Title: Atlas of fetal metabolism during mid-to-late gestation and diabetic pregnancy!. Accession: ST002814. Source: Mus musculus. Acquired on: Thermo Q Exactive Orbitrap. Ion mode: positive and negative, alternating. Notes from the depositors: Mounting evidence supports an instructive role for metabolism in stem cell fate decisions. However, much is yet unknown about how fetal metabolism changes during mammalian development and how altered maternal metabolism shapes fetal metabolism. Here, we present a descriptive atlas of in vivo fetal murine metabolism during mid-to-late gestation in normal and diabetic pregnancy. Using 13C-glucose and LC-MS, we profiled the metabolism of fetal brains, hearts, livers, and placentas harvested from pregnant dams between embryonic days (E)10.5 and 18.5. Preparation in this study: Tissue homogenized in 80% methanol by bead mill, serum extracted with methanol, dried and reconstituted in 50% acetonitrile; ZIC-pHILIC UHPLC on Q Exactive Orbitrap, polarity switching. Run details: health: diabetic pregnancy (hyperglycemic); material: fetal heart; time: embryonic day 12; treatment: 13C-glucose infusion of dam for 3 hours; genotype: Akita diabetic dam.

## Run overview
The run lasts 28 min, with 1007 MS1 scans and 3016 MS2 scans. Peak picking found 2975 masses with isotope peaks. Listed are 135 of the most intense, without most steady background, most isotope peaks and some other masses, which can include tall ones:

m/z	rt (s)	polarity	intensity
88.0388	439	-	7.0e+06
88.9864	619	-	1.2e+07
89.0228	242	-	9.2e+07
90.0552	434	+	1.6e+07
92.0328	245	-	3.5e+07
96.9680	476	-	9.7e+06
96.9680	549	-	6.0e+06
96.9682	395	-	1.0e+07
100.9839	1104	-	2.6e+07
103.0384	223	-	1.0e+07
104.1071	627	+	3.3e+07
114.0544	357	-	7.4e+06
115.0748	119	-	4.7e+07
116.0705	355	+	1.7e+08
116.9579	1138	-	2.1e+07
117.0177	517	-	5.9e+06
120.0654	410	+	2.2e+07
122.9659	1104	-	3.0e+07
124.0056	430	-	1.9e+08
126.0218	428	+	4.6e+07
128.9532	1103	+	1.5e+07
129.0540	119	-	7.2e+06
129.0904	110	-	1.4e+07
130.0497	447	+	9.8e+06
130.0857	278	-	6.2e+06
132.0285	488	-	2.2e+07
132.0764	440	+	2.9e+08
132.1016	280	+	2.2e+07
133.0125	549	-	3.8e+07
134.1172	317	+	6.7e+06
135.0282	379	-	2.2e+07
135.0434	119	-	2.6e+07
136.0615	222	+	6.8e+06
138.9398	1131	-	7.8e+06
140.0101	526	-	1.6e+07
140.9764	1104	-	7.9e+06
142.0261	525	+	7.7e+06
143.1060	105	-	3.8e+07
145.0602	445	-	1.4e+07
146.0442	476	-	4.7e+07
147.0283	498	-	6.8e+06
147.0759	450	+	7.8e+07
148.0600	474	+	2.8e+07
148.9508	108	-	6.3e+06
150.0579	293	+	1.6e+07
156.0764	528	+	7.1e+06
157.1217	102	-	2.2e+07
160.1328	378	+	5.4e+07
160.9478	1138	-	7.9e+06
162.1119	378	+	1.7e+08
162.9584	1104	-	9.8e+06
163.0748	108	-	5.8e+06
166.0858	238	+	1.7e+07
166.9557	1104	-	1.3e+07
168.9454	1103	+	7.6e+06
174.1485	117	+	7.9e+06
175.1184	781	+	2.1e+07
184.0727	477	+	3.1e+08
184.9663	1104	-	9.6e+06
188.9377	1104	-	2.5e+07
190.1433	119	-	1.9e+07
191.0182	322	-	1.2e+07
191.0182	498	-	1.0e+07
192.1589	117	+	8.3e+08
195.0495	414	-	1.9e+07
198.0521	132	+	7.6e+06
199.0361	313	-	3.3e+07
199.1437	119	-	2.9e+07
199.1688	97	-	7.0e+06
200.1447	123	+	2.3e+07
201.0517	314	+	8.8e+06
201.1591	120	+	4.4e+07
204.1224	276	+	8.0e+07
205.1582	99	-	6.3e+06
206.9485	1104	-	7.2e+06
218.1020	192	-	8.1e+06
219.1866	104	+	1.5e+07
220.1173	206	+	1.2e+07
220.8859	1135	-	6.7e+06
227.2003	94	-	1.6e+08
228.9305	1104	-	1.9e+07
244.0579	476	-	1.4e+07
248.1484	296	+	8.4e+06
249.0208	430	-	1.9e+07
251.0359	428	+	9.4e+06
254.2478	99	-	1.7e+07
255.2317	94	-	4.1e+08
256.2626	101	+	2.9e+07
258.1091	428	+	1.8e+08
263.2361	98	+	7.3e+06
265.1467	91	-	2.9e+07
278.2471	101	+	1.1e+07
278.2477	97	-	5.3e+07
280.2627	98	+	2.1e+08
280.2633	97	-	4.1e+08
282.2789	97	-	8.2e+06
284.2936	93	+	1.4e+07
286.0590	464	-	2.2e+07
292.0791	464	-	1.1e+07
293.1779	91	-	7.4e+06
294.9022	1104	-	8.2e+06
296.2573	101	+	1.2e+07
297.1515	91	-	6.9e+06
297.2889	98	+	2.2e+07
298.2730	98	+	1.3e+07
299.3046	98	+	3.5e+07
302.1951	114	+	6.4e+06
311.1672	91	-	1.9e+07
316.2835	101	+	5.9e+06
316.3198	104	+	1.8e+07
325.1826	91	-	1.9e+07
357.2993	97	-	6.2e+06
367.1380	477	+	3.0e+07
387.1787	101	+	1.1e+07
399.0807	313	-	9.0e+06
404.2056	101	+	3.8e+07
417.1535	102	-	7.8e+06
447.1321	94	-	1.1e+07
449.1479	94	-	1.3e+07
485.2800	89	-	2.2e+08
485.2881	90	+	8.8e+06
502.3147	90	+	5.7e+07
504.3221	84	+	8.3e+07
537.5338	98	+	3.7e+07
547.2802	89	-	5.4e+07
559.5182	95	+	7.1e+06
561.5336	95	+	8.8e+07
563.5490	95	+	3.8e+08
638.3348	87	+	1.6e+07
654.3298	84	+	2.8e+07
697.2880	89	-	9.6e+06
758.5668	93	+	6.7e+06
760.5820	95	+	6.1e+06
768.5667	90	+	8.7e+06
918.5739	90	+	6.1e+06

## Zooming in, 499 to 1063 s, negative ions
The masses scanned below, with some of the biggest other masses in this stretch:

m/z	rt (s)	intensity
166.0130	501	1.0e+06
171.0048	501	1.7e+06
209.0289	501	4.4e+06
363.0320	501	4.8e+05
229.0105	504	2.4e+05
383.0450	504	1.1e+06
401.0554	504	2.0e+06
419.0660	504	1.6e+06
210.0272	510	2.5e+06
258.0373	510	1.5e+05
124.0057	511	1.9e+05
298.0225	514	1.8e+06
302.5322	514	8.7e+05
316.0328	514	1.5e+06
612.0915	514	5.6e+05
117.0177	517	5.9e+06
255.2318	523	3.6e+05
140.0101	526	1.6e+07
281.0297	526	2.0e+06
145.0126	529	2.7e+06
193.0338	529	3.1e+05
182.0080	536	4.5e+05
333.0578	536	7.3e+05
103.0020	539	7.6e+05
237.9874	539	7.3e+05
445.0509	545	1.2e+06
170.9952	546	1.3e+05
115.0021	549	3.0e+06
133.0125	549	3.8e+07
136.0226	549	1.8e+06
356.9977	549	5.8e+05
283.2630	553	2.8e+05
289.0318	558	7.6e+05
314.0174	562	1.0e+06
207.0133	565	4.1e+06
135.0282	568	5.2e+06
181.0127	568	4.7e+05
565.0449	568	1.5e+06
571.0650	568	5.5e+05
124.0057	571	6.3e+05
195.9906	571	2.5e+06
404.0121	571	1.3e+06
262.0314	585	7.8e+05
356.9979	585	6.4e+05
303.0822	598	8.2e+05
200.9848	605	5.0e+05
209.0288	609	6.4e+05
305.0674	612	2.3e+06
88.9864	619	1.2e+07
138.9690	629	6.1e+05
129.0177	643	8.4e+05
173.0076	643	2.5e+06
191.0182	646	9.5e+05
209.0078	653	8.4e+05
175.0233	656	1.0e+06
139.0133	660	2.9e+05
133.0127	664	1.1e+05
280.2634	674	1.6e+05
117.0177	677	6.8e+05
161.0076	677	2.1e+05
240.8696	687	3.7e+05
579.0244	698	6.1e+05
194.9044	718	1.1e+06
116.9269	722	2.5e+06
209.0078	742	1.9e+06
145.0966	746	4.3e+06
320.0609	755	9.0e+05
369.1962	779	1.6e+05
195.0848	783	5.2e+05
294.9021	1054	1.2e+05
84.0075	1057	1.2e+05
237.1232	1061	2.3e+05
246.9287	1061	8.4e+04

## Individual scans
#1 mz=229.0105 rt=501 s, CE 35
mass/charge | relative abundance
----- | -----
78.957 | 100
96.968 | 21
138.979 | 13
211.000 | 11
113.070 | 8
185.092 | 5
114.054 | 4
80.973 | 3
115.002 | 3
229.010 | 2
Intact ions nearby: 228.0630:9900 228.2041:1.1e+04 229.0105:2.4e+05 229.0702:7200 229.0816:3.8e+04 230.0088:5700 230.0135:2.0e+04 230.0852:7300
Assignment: Composition C5H10O8P-; not identified further. This scan alone may not settle the call. Much of the strong signal is not assigned to this ion.

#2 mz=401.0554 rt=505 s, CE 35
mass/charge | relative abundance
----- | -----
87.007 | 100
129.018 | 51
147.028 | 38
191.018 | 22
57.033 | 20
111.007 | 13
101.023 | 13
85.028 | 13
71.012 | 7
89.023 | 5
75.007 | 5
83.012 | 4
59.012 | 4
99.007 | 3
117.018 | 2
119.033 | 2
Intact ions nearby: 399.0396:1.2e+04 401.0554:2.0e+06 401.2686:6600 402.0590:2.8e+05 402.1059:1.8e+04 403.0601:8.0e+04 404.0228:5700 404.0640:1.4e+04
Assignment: Best ion formula, uncertain: C12H17O15-. This ion alone may not settle the call. Much of the strong signal is not assigned to this ion.

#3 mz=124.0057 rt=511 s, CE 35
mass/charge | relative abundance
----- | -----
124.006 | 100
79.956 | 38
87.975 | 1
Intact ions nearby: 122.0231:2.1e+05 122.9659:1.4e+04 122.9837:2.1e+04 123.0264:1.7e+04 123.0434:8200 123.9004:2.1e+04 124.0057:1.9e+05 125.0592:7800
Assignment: Likely inorganic or metal-containing ion. This scan alone may not settle the call. (p = 0.78)

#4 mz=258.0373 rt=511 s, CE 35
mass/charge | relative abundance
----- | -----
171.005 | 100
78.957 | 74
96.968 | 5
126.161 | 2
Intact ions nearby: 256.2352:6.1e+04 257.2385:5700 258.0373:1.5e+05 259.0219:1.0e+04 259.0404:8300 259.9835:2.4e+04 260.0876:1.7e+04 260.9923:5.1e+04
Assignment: Best ion formula, uncertain: C6H13NO8P-. This scan alone may not settle the call.

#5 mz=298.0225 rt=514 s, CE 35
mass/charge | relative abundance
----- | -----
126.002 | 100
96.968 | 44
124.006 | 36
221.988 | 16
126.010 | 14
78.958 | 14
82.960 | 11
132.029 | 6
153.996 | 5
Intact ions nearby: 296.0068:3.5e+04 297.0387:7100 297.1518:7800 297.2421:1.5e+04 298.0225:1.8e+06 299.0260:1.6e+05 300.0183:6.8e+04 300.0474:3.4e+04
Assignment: Likely inorganic or metal-containing ion. This scan alone may not settle the call. (p = 0.78)

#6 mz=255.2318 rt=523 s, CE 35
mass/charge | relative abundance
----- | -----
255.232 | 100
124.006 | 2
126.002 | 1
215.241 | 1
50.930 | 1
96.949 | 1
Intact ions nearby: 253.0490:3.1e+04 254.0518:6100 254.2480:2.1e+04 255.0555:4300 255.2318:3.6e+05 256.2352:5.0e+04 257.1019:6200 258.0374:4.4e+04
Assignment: Best ion formula, uncertain: C16H31O2-.

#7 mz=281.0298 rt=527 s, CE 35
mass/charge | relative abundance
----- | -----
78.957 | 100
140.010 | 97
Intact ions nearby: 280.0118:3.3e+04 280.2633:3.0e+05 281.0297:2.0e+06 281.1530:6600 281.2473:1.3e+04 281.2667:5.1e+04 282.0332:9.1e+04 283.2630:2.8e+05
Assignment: Composition C4H15N2O8P2-; not identified further. This ion alone may not settle the call. Much of the strong signal is not assigned to this ion.

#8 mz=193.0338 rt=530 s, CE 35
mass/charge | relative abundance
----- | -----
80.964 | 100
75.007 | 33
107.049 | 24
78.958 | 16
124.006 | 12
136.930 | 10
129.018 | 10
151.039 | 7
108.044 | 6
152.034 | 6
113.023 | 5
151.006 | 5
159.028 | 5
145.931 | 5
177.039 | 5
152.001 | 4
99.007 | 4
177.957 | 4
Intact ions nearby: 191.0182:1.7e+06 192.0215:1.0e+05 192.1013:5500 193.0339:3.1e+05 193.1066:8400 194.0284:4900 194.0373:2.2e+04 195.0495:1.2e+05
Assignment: Composition C6H9O7-; not identified further. This scan alone may not settle the call. Much of the strong signal is not assigned to this ion.

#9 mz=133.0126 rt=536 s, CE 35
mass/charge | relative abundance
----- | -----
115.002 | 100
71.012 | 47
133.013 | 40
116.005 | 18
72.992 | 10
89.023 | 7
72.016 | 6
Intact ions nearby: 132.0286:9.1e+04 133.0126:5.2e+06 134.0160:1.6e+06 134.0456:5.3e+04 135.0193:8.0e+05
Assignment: Mass differences fit H2O to 115.002, C2H4O2 to 72.992.

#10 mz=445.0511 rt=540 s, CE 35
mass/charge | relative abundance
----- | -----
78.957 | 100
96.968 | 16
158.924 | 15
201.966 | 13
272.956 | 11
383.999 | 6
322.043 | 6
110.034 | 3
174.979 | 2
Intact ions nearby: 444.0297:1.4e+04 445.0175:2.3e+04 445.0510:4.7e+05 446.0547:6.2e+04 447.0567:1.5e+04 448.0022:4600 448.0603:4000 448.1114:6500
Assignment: Likely Cdp-ethanolamine, NCCOP(=O)(O)OP(=O)(O)OCC1OC(n2ccc(N)nc2=O)C(O)C1O (C11H20N4O11P2, [M-H]-). Much of the strong signal is not assigned to this ion.

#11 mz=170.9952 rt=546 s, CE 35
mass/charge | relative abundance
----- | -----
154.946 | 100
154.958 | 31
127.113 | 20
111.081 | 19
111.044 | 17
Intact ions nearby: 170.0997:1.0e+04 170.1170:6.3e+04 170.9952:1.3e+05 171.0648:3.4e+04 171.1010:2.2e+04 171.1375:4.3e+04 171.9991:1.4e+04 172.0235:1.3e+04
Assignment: Likely inorganic or metal-containing ion. This scan alone may not settle the call. (p = 0.78)

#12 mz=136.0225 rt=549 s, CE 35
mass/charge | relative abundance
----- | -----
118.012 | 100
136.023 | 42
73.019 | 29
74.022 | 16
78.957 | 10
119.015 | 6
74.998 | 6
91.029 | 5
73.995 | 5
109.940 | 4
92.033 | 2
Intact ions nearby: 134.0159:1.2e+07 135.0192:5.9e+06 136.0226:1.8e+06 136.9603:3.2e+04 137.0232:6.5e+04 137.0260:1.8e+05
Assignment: Mass differences fit H2O to 118.012.

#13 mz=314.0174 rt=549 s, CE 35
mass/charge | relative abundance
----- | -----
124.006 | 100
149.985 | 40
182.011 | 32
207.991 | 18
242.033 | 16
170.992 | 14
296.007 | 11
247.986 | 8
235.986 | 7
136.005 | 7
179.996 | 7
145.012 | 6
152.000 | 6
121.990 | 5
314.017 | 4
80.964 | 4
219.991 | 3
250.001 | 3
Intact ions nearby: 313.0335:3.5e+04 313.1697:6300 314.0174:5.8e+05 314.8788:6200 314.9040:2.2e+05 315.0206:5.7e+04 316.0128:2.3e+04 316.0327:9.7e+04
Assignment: Composition C8H12NO10S-; not identified further. This scan alone may not settle the call. Much of the strong signal is not assigned to this ion.

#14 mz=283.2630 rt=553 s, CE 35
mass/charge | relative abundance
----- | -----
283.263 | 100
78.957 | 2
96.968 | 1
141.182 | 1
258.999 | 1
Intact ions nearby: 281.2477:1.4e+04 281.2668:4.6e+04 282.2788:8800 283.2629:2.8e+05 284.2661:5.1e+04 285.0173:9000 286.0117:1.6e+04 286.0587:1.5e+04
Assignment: Composition C18H35O2-; not identified further.

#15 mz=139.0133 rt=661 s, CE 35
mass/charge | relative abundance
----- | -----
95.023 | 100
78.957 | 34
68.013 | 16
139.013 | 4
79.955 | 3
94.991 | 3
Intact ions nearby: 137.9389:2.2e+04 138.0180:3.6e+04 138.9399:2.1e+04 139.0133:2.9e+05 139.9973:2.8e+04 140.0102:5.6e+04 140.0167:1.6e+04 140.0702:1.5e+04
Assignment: Likely inorganic or metal-containing ion. This scan alone may not settle the call. (p = 0.78)

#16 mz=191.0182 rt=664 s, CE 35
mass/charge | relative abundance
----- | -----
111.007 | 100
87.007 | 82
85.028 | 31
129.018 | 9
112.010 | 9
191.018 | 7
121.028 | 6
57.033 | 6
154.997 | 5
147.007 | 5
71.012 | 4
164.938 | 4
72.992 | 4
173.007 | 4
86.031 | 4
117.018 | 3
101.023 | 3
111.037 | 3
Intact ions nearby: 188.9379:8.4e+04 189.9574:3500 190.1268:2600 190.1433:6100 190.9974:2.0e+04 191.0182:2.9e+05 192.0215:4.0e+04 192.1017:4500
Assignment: Best ion formula, uncertain: C6H7O7-. This ion alone may not settle the call. Much of the strong signal is not assigned to this ion.

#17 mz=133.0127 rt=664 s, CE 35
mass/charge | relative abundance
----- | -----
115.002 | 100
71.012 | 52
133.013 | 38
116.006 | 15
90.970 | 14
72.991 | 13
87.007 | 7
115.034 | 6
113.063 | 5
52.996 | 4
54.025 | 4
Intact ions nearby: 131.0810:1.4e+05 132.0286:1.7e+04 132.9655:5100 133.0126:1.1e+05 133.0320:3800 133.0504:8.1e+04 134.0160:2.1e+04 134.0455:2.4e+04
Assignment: Mass differences fit H2O to 115.002, C2H4O2 to 72.991.

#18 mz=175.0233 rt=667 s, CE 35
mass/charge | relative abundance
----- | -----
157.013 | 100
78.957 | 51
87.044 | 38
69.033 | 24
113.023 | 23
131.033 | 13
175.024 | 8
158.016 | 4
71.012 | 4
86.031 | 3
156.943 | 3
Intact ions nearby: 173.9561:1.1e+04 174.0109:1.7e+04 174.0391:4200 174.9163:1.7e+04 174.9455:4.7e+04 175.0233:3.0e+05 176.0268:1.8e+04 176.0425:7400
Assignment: Composition C6H7O6-; not identified further. This scan alone may not settle the call. Much of the strong signal is not assigned to this ion.

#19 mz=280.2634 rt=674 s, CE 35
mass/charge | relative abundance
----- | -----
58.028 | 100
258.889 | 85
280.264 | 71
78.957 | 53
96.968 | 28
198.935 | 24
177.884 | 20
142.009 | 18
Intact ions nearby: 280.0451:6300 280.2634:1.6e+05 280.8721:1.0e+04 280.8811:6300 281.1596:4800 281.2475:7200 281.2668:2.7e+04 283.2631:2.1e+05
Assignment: Best ion formula, uncertain: C18H34NO-. Much of the strong signal is not assigned to this ion.

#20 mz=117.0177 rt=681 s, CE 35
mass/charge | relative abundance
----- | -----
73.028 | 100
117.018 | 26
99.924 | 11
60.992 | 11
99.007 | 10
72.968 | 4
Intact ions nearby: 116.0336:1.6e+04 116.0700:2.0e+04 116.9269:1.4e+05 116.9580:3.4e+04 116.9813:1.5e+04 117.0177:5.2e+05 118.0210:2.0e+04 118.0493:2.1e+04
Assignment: Likely inorganic or metal-containing ion. This scan alone may not settle the call. (p = 0.77)

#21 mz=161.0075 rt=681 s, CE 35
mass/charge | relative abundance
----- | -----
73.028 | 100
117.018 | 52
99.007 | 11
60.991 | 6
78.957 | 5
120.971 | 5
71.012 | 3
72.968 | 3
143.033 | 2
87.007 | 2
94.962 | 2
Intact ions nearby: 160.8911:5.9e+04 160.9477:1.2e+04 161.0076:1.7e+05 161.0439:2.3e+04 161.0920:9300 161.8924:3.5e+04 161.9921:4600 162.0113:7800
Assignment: Composition C5H5O6-; not identified further. This scan alone may not settle the call. Much of the strong signal is not assigned to this ion.

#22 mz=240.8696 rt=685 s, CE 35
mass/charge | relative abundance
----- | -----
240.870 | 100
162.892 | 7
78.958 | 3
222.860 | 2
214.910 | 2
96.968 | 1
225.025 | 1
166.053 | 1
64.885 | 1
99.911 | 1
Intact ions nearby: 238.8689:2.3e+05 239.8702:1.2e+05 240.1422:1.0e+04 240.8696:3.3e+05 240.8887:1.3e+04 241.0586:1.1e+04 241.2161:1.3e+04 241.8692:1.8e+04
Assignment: Likely inorganic or metal-containing ion. (p = 0.80)

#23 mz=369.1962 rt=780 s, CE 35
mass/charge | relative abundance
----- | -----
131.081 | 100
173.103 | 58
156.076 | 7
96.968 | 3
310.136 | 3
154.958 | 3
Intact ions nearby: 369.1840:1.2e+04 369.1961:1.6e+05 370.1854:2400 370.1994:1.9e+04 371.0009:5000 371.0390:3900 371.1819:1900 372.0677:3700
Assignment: Composition C12H26N8NaO4-; not identified further. This ion alone may not settle the call. (p = 0.98).
Annotated peaks: 156.076: C4H11N3NaO2-; 173.103: C4H14N4NaO2- loss of C8H12N4O2

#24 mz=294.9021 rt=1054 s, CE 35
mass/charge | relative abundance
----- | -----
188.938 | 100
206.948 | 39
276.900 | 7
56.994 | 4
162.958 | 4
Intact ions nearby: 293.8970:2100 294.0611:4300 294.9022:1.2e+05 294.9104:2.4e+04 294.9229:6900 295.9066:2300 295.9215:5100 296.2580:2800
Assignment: Likely inorganic or metal-containing ion. (p = 0.80)

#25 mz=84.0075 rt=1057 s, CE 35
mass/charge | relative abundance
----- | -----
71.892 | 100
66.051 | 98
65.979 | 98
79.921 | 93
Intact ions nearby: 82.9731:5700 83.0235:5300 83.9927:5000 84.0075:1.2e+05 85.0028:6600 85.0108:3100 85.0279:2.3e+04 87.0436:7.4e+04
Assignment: Likely inorganic or metal-containing ion. (p = 0.65)

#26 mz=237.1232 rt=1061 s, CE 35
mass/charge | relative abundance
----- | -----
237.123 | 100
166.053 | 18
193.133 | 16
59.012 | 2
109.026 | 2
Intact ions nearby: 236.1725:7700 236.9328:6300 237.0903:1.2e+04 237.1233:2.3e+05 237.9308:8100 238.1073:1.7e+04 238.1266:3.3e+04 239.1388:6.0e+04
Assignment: Best ion formula, uncertain: C12H17N2O3-. This scan alone may not settle the call.

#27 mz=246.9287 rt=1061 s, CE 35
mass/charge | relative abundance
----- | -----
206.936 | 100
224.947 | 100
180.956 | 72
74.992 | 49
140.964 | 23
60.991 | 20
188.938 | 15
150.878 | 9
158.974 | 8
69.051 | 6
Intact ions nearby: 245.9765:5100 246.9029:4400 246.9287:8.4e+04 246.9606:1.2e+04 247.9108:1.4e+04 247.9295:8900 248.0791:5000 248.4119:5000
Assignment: Likely inorganic or metal-containing ion. (p = 0.80)

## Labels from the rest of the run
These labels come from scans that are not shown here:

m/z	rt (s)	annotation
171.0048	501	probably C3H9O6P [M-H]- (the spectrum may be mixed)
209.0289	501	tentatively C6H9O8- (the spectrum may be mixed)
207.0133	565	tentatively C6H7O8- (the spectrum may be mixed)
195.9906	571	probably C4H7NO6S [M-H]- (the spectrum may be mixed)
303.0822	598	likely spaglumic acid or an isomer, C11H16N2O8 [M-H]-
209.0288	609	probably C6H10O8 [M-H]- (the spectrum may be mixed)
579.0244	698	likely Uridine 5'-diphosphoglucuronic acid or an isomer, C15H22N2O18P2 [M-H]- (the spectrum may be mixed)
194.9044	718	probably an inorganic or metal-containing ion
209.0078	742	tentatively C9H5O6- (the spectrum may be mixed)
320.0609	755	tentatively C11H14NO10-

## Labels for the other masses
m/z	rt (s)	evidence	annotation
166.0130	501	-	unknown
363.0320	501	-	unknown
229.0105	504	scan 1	probably C5H10O8P- (the spectrum may be mixed)
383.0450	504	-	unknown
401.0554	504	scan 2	tentatively C12H17O15- (the spectrum may be mixed)
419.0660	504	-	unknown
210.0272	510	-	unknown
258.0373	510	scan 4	tentatively C6H13NO8P-
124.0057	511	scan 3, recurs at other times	probably an inorganic or metal-containing ion (perhaps background, or a peak's tail)
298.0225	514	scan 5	probably an inorganic or metal-containing ion
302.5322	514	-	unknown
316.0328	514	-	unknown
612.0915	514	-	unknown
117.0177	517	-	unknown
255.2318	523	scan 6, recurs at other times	tentatively C16H31O2- (perhaps background, or a peak's tail)
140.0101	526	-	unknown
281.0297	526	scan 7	probably C4H15N2O8P2- (the spectrum may be mixed)
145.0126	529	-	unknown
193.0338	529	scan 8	probably C6H9O7- (the spectrum may be mixed)
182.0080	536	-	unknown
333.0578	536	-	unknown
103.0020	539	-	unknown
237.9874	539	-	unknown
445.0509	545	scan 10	likely Cdp-ethanolamine, C11H20N4O11P2 [M-H]- (the spectrum may be mixed)
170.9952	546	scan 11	probably an inorganic or metal-containing ion
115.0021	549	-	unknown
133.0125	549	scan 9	unknown
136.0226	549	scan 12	unknown
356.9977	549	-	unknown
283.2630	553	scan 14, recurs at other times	probably C18H35O2- (perhaps background, or a peak's tail)
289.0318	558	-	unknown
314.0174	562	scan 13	probably C8H12NO10S- (the spectrum may be mixed)
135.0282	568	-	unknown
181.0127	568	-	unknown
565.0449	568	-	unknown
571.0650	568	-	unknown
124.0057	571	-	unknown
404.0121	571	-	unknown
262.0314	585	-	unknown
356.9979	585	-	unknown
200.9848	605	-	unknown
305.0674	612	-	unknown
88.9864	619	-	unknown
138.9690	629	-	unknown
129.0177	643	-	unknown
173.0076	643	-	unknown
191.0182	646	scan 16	tentatively C6H7O7- (the spectrum may be mixed)
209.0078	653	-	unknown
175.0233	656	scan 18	probably C6H7O6- (the spectrum may be mixed)
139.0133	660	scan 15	probably an inorganic or metal-containing ion
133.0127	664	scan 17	unknown
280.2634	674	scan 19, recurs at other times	tentatively C18H34NO- (the spectrum may be mixed) (perhaps background, or a peak's tail)
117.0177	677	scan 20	probably an inorganic or metal-containing ion
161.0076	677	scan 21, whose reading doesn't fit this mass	unknown
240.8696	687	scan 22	probably an inorganic or metal-containing ion
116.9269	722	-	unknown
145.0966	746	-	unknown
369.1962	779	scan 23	probably C12H26N8NaO4-
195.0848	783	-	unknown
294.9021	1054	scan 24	probably an inorganic or metal-containing ion
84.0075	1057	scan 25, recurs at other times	probably an inorganic or metal-containing ion (perhaps background, or a peak's tail)
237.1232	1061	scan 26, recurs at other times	tentatively C12H17N2O3- (perhaps background, or a peak's tail)
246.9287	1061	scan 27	probably an inorganic or metal-containing ion